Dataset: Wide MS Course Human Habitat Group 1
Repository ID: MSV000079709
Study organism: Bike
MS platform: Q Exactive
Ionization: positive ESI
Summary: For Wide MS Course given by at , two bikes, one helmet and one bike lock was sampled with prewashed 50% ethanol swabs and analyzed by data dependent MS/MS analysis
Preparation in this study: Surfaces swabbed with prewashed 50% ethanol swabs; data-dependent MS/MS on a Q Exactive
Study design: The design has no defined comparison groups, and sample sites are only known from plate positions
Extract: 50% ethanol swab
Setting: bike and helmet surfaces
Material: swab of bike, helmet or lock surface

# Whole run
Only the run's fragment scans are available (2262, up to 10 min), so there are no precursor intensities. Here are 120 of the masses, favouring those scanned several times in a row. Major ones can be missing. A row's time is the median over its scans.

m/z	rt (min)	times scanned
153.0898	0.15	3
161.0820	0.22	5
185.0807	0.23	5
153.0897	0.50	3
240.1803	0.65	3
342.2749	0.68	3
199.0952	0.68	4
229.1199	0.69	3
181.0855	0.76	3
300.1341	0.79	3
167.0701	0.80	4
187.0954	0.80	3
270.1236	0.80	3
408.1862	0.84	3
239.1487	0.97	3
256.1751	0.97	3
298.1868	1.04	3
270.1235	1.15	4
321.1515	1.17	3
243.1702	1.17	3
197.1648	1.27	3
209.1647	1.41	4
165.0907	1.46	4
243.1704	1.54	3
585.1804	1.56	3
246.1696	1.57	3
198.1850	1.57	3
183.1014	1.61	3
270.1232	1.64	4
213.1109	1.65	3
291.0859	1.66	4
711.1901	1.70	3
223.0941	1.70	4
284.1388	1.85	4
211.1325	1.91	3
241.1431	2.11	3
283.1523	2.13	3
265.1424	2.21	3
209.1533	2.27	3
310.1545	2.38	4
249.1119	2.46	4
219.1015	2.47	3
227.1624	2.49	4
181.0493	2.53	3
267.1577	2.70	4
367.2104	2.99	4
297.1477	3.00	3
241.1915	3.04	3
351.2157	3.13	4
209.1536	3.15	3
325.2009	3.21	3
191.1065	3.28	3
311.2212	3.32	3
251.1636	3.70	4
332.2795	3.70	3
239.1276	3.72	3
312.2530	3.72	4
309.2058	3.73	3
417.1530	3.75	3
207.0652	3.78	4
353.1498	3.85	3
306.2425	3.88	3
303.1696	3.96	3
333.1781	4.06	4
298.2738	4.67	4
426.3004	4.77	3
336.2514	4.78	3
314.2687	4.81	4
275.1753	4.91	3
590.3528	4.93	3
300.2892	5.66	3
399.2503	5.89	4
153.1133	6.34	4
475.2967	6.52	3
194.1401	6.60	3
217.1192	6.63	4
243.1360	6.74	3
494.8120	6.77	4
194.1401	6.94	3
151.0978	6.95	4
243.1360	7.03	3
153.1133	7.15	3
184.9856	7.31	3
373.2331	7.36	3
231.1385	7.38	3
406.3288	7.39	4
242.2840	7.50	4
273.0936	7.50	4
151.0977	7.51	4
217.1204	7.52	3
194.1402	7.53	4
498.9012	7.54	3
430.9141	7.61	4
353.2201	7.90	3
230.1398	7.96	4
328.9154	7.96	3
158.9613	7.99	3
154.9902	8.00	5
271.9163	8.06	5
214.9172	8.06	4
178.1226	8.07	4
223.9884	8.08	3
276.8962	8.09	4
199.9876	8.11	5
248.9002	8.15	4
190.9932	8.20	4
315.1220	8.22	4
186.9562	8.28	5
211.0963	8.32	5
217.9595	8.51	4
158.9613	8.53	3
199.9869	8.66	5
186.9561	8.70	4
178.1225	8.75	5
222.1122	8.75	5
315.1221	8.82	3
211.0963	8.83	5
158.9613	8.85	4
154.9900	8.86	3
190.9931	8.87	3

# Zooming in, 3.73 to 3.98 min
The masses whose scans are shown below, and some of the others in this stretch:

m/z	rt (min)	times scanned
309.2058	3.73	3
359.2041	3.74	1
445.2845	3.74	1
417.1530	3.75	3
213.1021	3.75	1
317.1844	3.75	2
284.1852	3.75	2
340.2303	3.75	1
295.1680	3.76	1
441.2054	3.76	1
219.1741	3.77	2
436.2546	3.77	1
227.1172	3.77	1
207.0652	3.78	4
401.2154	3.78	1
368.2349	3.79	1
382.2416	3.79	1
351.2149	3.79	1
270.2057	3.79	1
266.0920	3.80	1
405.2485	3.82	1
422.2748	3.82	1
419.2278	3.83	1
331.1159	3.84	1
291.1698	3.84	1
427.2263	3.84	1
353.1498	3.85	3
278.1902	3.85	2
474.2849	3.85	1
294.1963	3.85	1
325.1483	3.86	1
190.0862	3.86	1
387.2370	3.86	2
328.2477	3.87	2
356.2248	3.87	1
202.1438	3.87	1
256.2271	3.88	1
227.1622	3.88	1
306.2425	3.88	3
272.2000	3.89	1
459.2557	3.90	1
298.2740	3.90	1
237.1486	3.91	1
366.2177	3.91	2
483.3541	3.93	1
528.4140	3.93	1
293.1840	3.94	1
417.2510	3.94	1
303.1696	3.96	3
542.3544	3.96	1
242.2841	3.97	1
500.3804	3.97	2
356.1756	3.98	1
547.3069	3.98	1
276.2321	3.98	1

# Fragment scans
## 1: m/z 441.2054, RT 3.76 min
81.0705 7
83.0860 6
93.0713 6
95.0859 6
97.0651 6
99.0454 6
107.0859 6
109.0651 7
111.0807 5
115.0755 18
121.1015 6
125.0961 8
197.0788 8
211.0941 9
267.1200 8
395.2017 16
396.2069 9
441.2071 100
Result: Precursor loses CH2O2 to 395.2017. By mass alone: 125.0961 C8H13O+, 121.1015 C9H13+, 115.0755 C6H11O2+, 111.0807 C7H11O+, 109.0651 C7H9O+, 107.0859 C8H11+, 97.0651 C6H9O+, 95.0859 C7H11+, 83.0860 C6H11+, 81.0705 C6H9+. No formula scored well. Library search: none.

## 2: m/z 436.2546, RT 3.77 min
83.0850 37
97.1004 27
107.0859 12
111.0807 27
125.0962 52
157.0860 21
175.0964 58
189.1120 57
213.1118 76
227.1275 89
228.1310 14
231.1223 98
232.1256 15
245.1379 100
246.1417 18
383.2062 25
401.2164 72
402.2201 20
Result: Ion formula probably C20H38NO9+.
Peak formulas, by exact mass: 83.0850 C6H11+; 97.1004 C7H13+; 107.0859 C8H11+; 111.0807 C7H11O+; 125.0962 C8H13O+; 157.0860 C8H13O3+; 175.0964 C8H15O4+; 189.1120 C9H17O4+; 213.1118 C11H17O4+; 227.1275 C12H19O4+; 231.1223 C11H19O5+; 245.1379 C12H21O5+; 383.2062 C20H31O7+ loss of 2 H2O + NH3; 401.2164 C20H33O8+ loss of H2O + NH3

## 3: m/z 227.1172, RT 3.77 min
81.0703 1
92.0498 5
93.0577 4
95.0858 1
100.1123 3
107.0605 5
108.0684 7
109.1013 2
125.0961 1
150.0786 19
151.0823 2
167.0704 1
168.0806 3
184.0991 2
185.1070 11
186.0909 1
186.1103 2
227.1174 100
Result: Ion formula C14H15N2O+; adduct and structure open. Estimated probability 0.90.
Peak formulas, by exact mass: 81.0703 C6H9+; 92.0498 C6H6N+; 93.0577 C6H7N+•; 95.0858 C7H11+; 107.0605 C6H7N2+; 108.0684 C6H8N2+•; 150.0786 C8H10N2O+•; 168.0806 C12H10N+ loss of C2H5NO; 185.1070 C12H13N2+ loss of C2H2O; 186.0909 C12H12NO+ loss of C2H3N; 227.1174 precursor

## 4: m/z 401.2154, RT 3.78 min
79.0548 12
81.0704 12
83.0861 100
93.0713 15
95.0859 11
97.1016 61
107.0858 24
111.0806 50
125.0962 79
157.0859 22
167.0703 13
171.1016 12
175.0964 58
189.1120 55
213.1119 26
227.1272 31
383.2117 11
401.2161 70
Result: Ion formula C20H33O8+; adduct and structure open. Possibly formed in the source. Estimated probability 0.92.
Peak formulas, by exact mass: 79.0548 C6H7+; 81.0704 C6H9+; 83.0861 C6H11+; 95.0859 C7H11+; 97.1016 C7H13+; 107.0858 C8H11+; 111.0806 C7H11O+; 125.0962 C8H13O+; 157.0859 C8H13O3+; 167.0703 C9H11O3+; 171.1016 C9H15O3+; 175.0964 C8H15O4+; 189.1120 C9H17O4+; 213.1119 C11H17O4+; 227.1272 C12H19O4+; 401.2161 precursor

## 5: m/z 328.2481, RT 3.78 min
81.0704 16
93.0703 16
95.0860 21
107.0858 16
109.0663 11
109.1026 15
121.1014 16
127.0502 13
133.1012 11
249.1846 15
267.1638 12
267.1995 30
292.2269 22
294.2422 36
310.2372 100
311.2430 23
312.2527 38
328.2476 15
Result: Ion formula C18H34NO4+; adduct and structure open. Estimated probability 0.99.
Peak formulas, by exact mass: 81.0704 C6H9+; 93.0703 C7H9+; 95.0860 C7H11+; 107.0858 C8H11+; 121.1014 C9H13+; 133.1012 C10H13+; 249.1846 C16H25O2+; 292.2269 C18H30NO2+ loss of 2 H2O; 310.2372 C18H32NO3+ loss of H2O; 328.2476 precursor

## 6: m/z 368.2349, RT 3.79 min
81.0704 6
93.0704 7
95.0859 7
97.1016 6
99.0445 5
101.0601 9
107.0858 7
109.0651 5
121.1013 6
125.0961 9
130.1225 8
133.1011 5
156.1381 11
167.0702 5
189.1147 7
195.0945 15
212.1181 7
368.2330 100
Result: By mass alone: 156.1381 C9H18NO+, 133.1011 C10H13+, 130.1225 C7H16NO+, 125.0961 C8H13O+, 121.1013 C9H13+, 109.0651 C7H9O+, 107.0858 C8H11+, 101.0601 C5H9O2+, 99.0445 C5H7O2+, 97.1016 C7H13+, 95.0859 C7H11+, 93.0704 C7H9+, 81.0704 C6H9+. No formula scored well. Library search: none.

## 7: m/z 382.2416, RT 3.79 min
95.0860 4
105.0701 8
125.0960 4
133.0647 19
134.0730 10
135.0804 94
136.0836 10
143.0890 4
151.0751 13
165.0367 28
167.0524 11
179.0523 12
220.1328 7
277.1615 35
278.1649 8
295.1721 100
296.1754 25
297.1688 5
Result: By mass alone: 135.0804 C9H11O+, 105.0701 C8H9+. Formula candidates: C21H36NO3S+ 0.50. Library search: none.

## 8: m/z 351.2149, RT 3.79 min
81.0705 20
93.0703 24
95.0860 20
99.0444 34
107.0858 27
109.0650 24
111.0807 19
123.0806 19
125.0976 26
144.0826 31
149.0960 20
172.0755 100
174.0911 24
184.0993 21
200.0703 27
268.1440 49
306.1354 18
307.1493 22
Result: By mass alone: 149.0960 C10H13O+, 123.0806 C8H11O+, 111.0807 C7H11O+, 109.0650 C7H9O+, 107.0858 C8H11+, 99.0444 C5H7O2+, 95.0860 C7H11+, 93.0703 C7H9+, 81.0705 C6H9+. No formula scored well. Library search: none.

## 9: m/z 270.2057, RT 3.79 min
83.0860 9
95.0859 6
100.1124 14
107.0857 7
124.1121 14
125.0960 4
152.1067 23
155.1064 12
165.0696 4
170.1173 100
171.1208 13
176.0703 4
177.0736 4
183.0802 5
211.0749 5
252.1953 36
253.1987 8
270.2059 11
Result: Ion C15H28NO3+, likely [M+H]+ of C15H27NO3; structure open. Estimated probability 0.82.
Peak formulas, by exact mass: 83.0860 C6H11+; 95.0859 C7H11+; 100.1124 C6H14N+; 107.0857 C8H11+; 124.1121 C8H14N+; 125.0960 C8H13O+; 152.1067 C9H14NO+; 155.1064 C9H15O2+; 170.1173 C9H16NO2+; 252.1953 C15H26NO2+ loss of H2O; 270.2059 precursor

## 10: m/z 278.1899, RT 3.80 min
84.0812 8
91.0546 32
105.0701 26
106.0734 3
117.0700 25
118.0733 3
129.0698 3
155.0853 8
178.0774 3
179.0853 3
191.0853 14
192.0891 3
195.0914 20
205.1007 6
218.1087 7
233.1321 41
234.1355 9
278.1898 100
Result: Ion formula C20H24N+; adduct and structure open. Estimated probability 1.00.
Peak formulas, by exact mass: 84.0812 C5H10N+; 91.0546 C7H7+; 105.0701 C8H9+; 117.0700 C9H9+; 129.0698 C10H9+; 155.0853 C12H11+; 179.0853 C14H11+ loss of C6H13N; 191.0853 C15H11+ loss of C5H13N; 205.1007 C16H13+ loss of C4H11N; 218.1087 C17H14+•; 233.1321 C18H17+ loss of C2H7N; 278.1898 precursor

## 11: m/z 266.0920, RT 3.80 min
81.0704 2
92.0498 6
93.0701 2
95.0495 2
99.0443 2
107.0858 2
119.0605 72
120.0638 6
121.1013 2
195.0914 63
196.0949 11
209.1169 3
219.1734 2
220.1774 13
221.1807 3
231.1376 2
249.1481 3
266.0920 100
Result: Ion C15H12N3O2+, likely [M+H]+ of C15H11N3O2; structure open. Estimated probability 0.92.
Peak formulas, by exact mass: 92.0498 C6H6N+; 119.0605 C7H7N2+; 195.0914 C13H11N2+ loss of C2HNO2; 266.0920 precursor

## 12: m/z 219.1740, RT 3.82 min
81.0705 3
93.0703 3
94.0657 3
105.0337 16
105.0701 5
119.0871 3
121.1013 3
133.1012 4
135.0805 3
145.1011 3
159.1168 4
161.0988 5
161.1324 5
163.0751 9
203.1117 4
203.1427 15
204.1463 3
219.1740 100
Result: Ion formula C15H23O+; adduct and structure open. Estimated probability 1.00.
Peak formulas, by exact mass: 81.0705 C6H9+; 93.0703 C7H9+; 105.0337 C7H5O+; 105.0701 C8H9+; 121.1013 C9H13+ loss of C6H10O; 133.1012 C10H13+ loss of C5H10O; 135.0805 C9H11O+ loss of C6H12; 145.1011 C11H13+ loss of C4H10O; 159.1168 C12H15+ loss of C3H8O; 161.1324 C12H17+ loss of C3H6O; 203.1427 C14H19O+ loss of CH4; 219.1740 precursor

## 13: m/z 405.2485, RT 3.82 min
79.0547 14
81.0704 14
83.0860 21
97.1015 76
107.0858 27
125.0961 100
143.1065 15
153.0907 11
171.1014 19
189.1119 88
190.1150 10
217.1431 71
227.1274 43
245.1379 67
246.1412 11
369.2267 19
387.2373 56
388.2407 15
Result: Ion formula probably C20H37O8+.
Peak formulas, by exact mass: 79.0547 C6H7+; 81.0704 C6H9+; 83.0860 C6H11+; 97.1015 C7H13+; 107.0858 C8H11+; 125.0961 C8H13O+; 143.1065 C8H15O2+; 153.0907 C9H13O2+; 171.1014 C9H15O3+; 189.1119 C9H17O4+; 217.1431 C11H21O4+; 227.1274 C12H19O4+; 245.1379 C12H21O5+; 369.2267 C20H33O6+ loss of 2 H2O; 387.2373 C20H35O7+ loss of H2O

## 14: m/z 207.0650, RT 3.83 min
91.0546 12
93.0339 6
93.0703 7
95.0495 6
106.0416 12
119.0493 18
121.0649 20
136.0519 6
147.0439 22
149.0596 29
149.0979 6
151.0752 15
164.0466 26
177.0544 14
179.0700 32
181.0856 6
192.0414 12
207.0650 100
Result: Ion formula C11H11O4+; adduct and structure open. Estimated probability 1.00.
Ranked candidates: 4-(hydroxymethyl)-5,7-dimethoxy-3H-2-benzofuran-1-one, COc1cc(OC)c2c(c1CO)COC2=O as [M+H-H2O]+ 7%; 5,7-dimethoxy-1-benzofuran-2-carbaldehyde, COc1cc(OC)c2oc(C=O)cc2c1 as [M+H]+ 4%; other 89%
Peak formulas, by exact mass: 91.0546 C7H7+; 93.0339 C6H5O+; 93.0703 C7H9+; 95.0495 C6H7O+; 106.0416 C7H6O+•; 119.0493 C8H7O+ loss of C3H4O3; 121.0649 C8H9O+ loss of C3H2O3; 136.0519 C8H8O2+•; 147.0439 C9H7O2+ loss of C2H4O2; 149.0596 C9H9O2+ loss of C2H2O2; 151.0752 C9H11O2+ loss of C2O2; 164.0466 C9H8O3+•; 177.0544 C10H9O3+ loss of CH2O; 179.0700 C10H11O3+ loss of CO; 192.0414 C10H8O4+•; 207.0650 precursor

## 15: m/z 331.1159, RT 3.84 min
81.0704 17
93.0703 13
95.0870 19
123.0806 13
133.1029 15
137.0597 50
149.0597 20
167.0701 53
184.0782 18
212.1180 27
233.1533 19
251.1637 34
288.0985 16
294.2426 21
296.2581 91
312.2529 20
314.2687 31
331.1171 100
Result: Ion formula probably C18H19O6+. This scan alone may not settle the call.

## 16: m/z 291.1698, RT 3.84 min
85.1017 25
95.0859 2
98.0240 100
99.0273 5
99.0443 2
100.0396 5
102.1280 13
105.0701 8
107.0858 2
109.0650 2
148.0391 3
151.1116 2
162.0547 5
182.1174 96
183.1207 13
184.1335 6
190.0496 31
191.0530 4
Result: Formula candidates: C16H23N2O3+ 0.55. The first would be C16H22N2O3 as [M+H]+. Assuming C16H23N2O3+: assigned ions: 190.0496 C10H8NO3+, 184.1335 C10H18NO2+, 182.1174 C10H16NO2+, 162.0547 C9H8NO2+, 105.0701 C8H9+, 102.1280 C6H16N+, 100.0396 C4H6NO2+, 98.0240 C4H4NO2+, 85.1017 C6H13+. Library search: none.

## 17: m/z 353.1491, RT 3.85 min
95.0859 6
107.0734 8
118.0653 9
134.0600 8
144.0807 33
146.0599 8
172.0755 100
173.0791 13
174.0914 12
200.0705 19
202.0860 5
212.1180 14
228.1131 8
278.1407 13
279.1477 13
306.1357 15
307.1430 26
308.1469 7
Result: Ion C20H21N2O4+, likely [M+H]+ of C20H20N2O4; structure open. Estimated probability 0.84.
Peak formulas, by exact mass: 95.0859 C7H11+; 118.0653 C8H8N+; 134.0600 C8H8NO+; 144.0807 C10H10N+; 146.0599 C9H8NO+; 172.0755 C11H10NO+; 174.0914 C11H12NO+; 200.0705 C12H10NO2+; 202.0860 C12H12NO2+; 278.1407 C18H18N2O+•; 306.1357 C19H18N2O2+•; 307.1430 C19H19N2O2+ loss of CH2O2

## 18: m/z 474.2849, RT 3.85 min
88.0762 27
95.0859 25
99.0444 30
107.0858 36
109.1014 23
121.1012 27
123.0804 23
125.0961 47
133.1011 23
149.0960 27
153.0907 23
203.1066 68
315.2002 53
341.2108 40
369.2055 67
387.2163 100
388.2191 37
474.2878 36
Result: Ion formula probably C27H40NO6+. Estimated probability 0.83.
Peak formulas, by exact mass: 88.0762 C4H10NO+; 95.0859 C7H11+; 99.0444 C5H7O2+; 107.0858 C8H11+; 109.1014 C8H13+; 121.1012 C9H13+; 123.0804 C8H11O+; 125.0961 C8H13O+; 133.1011 C10H13+; 149.0960 C10H13O+; 153.0907 C9H13O2+; 203.1066 C13H15O2+; 341.2108 C22H29O3+; 369.2055 C23H29O4+; 387.2163 C23H31O5+ loss of C4H9NO; 474.2878 precursor

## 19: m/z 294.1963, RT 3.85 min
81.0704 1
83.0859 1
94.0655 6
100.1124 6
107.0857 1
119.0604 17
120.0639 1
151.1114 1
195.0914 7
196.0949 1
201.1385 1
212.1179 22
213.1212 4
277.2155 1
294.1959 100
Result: Ion C19H24N3+, likely [M+H]+ of C19H23N3; structure open. Estimated probability 0.98. Likely class: Benzene and substituted derivatives.
Ranked candidates for C19H23N3 [M+H]+: 2-cyclohexyl-1,3-diphenylguanidine, c1ccc(NC(=NC2CCCCC2)Nc2ccccc2)cc1 30%; other 70%
Peak formulas, by exact mass: 83.0859 C6H11+; 94.0655 C6H8N+; 100.1124 C6H14N+; 119.0604 C7H7N2+; 195.0914 C13H11N2+ loss of C6H13N; 201.1385 C13H17N2+ loss of C6H7N; 212.1179 C13H14N3+ loss of C6H10; 294.1959 precursor

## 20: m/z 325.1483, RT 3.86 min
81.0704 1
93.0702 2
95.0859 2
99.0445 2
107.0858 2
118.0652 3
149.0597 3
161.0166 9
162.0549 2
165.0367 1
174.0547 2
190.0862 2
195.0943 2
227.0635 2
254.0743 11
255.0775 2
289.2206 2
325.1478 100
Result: By mass alone: 118.0652 C8H8N+, 107.0858 C8H11+, 99.0445 C5H7O2+, 95.0859 C7H11+, 93.0702 C7H9+, 81.0704 C6H9+. No formula scored well. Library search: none.

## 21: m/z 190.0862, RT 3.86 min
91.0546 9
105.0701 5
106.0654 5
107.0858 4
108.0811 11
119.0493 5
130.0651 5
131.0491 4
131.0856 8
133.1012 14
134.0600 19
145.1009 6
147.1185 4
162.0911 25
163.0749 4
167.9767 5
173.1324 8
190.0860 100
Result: Ion formula C11H12NO2+; adduct and structure open. Estimated probability 1.00.
Peak formulas, by exact mass: 91.0546 C7H7+ loss of C4H5NO2; 105.0701 C8H9+ loss of C3H3NO2; 106.0654 C7H8N+ loss of C4H4O2; 107.0858 C8H11+ loss of C3HNO2; 108.0811 C7H10N+ loss of C4H2O2; 119.0493 C8H7O+ loss of C3H5NO; 130.0651 C9H8N+ loss of C2H4O2; 131.0491 C9H7O+ loss of C2H5NO; 131.0856 C10H11+ loss of CHNO2; 134.0600 C8H8NO+ loss of C3H4O; 162.0911 C10H12NO+ loss of CO; 163.0749 C10H11O2+ loss of HCN; 190.0860 precursor

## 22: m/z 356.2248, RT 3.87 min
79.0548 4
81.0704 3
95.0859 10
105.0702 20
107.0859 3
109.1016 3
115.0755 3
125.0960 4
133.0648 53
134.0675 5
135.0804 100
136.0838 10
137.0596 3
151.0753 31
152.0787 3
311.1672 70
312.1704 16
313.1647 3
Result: Ion C19H34NO3S+; neutral C19H33NO3S, RDBE 4; structure open.
Peak formulas, by exact mass: 95.0859 C7H11+; 105.0702 C8H9+; 133.0648 C9H9O+; 135.0804 C9H11O+; 151.0753 C9H11O2+; 311.1672 C17H27O3S+ loss of C2H7N

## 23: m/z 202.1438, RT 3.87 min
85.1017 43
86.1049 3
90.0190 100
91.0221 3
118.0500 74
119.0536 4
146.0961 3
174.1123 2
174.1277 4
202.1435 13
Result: Ion C10H20NO3+, likely [M+H]+ of C10H19NO3; structure open. Estimated probability 0.99.
Peak formulas, by exact mass: 85.1017 C6H13+; 90.0190 C2H4NO3+; 118.0500 C4H8NO3+ loss of C6H12; 202.1435 precursor

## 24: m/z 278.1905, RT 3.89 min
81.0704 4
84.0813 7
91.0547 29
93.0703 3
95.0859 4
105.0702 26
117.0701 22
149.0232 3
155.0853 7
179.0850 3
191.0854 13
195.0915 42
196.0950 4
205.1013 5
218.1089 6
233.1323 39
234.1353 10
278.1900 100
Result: Ion formula C20H24N+; adduct and structure open. Estimated probability 1.00.
Peak formulas, by exact mass: 81.0704 C6H9+; 84.0813 C5H10N+; 91.0547 C7H7+; 93.0703 C7H9+; 95.0859 C7H11+; 105.0702 C8H9+; 117.0701 C9H9+; 155.0853 C12H11+; 179.0850 C14H11+ loss of C6H13N; 191.0854 C15H11+ loss of C5H13N; 205.1013 C16H13+ loss of C4H11N; 218.1089 C17H14+•; 233.1323 C18H17+ loss of C2H7N; 278.1900 precursor

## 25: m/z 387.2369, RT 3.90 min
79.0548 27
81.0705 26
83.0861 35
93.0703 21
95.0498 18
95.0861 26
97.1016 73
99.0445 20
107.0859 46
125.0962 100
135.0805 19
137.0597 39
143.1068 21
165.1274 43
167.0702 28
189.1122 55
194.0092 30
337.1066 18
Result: Formula candidates: C20H35O7+ 0.78. The first would be C20H34O7 as [M+H]+. Assuming C20H35O7+: fragment formulas: 189.1122 C9H17O4+, 167.0702 C9H11O3+, 165.1274 C11H17O+, 143.1068 C8H15O2+, 137.0597 C8H9O2+, 135.0805 C9H11O+, 125.0962 C8H13O+, 107.0859 C8H11+, 99.0445 C5H7O2+, 97.1016 C7H13+, 95.0861 C7H11+, 95.0498 C6H7O+, 93.0703 C7H9+, 83.0861 C6H11+, 81.0705 C6H9+, 79.0548 C6H7+. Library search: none.

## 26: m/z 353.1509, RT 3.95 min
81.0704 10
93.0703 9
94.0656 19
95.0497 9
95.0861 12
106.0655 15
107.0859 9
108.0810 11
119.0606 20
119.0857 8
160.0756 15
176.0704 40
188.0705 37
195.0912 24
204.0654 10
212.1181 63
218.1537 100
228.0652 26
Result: Ion formula probably C20H21N2O4+. This scan alone may not settle the call. Estimated probability 0.79.
Peak formulas, by exact mass: 81.0704 C6H9+; 93.0703 C7H9+; 94.0656 C6H8N+; 95.0497 C6H7O+; 95.0861 C7H11+; 106.0655 C7H8N+; 107.0859 C8H11+; 108.0810 C7H10N+; 119.0606 C7H7N2+; 119.0857 C9H11+; 160.0756 C10H10NO+; 176.0704 C10H10NO2+; 188.0705 C11H10NO2+; 195.0912 C13H11N2+; 204.0654 C11H10NO3+; 228.0652 C13H10NO3+

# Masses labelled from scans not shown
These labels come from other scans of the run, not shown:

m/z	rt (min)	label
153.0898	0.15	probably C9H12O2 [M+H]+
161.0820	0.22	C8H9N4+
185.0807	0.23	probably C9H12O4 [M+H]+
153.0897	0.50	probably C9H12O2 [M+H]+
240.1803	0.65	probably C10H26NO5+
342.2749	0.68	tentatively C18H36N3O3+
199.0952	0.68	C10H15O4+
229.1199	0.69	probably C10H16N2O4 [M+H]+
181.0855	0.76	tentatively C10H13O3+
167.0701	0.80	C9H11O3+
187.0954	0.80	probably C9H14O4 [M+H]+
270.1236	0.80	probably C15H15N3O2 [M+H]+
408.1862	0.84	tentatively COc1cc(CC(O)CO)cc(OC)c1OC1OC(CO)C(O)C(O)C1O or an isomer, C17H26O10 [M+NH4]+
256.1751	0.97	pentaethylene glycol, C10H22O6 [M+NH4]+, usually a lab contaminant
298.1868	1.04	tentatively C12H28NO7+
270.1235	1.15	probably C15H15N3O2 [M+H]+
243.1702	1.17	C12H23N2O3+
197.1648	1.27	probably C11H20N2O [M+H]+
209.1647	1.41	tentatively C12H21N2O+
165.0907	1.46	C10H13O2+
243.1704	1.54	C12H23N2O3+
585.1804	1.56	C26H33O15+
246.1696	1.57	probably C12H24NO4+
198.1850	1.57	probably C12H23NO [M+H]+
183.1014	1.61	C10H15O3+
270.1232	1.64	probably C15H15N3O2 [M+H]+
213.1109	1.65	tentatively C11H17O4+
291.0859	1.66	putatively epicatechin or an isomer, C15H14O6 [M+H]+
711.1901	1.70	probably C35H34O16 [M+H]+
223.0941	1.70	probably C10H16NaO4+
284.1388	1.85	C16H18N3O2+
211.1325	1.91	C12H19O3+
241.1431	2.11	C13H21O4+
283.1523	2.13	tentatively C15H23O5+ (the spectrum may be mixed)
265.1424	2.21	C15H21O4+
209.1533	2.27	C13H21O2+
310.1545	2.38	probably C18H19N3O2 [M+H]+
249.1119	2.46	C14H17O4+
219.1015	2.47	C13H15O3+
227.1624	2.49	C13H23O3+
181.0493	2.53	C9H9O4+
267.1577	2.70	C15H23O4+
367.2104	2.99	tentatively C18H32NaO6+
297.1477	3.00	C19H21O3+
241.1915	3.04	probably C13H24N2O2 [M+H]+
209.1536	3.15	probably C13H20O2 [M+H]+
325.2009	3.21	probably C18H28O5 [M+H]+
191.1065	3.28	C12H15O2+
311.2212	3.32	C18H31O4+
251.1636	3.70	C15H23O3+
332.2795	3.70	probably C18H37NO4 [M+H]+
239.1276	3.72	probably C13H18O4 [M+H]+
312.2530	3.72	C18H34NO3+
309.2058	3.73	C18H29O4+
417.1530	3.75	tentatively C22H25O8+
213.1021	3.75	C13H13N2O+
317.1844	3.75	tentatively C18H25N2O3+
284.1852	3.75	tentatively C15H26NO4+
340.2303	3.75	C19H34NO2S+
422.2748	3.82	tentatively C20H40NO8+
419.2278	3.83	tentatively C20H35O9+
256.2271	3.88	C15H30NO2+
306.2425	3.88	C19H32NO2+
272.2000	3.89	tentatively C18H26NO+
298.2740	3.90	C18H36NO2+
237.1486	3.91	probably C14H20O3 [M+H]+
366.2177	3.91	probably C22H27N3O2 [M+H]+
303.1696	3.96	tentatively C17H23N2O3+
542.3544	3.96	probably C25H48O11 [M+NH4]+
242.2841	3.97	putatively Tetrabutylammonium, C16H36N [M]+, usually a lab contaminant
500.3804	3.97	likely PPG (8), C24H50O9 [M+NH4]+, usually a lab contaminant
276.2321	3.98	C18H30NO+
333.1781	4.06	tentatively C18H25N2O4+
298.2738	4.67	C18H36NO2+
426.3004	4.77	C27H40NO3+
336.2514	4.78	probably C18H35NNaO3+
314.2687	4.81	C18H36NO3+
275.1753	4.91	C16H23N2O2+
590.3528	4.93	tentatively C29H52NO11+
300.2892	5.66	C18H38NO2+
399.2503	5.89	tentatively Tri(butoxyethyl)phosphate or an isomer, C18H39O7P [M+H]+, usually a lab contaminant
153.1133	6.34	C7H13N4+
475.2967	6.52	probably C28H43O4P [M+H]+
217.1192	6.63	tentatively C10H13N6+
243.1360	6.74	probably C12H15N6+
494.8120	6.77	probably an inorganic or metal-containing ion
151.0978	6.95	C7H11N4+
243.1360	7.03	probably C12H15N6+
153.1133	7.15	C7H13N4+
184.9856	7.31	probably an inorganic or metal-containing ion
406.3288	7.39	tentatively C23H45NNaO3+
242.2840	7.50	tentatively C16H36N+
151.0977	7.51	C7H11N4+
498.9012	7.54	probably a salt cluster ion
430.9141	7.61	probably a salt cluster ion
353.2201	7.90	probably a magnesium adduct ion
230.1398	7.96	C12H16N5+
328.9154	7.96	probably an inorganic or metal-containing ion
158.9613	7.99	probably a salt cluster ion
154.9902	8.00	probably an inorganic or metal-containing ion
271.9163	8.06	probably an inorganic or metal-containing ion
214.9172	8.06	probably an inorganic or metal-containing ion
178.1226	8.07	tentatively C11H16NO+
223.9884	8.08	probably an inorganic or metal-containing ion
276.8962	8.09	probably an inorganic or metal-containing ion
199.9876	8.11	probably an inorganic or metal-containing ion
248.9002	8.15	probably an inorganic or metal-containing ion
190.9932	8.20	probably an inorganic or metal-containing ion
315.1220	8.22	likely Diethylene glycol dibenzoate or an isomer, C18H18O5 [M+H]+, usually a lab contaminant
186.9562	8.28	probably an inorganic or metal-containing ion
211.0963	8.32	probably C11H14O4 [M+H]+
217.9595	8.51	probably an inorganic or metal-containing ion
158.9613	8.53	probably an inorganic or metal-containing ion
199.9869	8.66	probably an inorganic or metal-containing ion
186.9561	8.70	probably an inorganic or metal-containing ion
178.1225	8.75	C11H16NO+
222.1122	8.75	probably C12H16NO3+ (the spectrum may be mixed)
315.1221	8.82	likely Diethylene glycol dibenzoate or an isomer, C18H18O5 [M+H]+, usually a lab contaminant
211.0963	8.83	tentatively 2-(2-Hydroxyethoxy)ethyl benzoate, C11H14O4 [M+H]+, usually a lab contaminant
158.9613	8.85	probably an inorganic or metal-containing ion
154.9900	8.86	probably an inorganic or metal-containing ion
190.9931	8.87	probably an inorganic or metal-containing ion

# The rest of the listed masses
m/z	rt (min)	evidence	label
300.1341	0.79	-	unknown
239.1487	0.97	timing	probably [M+H]+ of the molecule that gives 256.1751 (pentaethylene glycol), usually a lab contaminant
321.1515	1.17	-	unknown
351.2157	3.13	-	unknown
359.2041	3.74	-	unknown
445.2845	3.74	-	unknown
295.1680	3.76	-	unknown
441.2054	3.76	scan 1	unknown
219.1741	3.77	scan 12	C15H23O+
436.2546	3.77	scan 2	tentatively C20H38NO9+
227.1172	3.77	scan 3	C14H15N2O+
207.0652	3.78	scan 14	C11H11O4+
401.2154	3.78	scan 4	probably C20H33O8+
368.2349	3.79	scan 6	unknown
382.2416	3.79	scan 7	unknown
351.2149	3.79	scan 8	unknown
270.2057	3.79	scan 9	probably C15H27NO3 [M+H]+
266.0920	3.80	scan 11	probably C15H11N3O2 [M+H]+
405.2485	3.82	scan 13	tentatively C20H37O8+
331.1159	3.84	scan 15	tentatively C18H19O6+
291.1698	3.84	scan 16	unknown
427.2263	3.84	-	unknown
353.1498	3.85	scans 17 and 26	probably C20H20N2O4 [M+H]+
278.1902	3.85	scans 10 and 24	C20H24N+
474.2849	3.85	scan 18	tentatively C27H40NO6+
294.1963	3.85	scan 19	probably C19H23N3 [M+H]+
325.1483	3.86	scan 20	unknown
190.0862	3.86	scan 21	C11H12NO2+
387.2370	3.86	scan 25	unknown
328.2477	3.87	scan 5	C18H34NO4+
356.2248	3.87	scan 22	C19H34NO3S+
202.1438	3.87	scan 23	probably C10H19NO3 [M+H]+
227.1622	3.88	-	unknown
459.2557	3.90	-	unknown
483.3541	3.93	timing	probably [M+H]+ of the molecule that gives 500.3804 (likely PPG (8)), usually a lab contaminant
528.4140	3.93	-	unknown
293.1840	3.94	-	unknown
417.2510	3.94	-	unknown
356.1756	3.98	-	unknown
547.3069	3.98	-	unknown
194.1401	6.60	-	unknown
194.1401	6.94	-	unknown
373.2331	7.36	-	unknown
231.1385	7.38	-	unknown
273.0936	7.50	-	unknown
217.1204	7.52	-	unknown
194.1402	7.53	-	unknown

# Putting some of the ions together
- At 0.97 min, 2 masses probably come from one molecule, pentaethylene glycol (C10H22O6), usually a lab contaminant: 256.1751 [M+NH4]+ and 239.1487 [M+H]+.
- At 3.97 min, 2 masses probably come from one molecule, likely PPG (8) (C24H50O9), usually a lab contaminant: 500.3804 [M+NH4]+ and 483.3541 [M+H]+.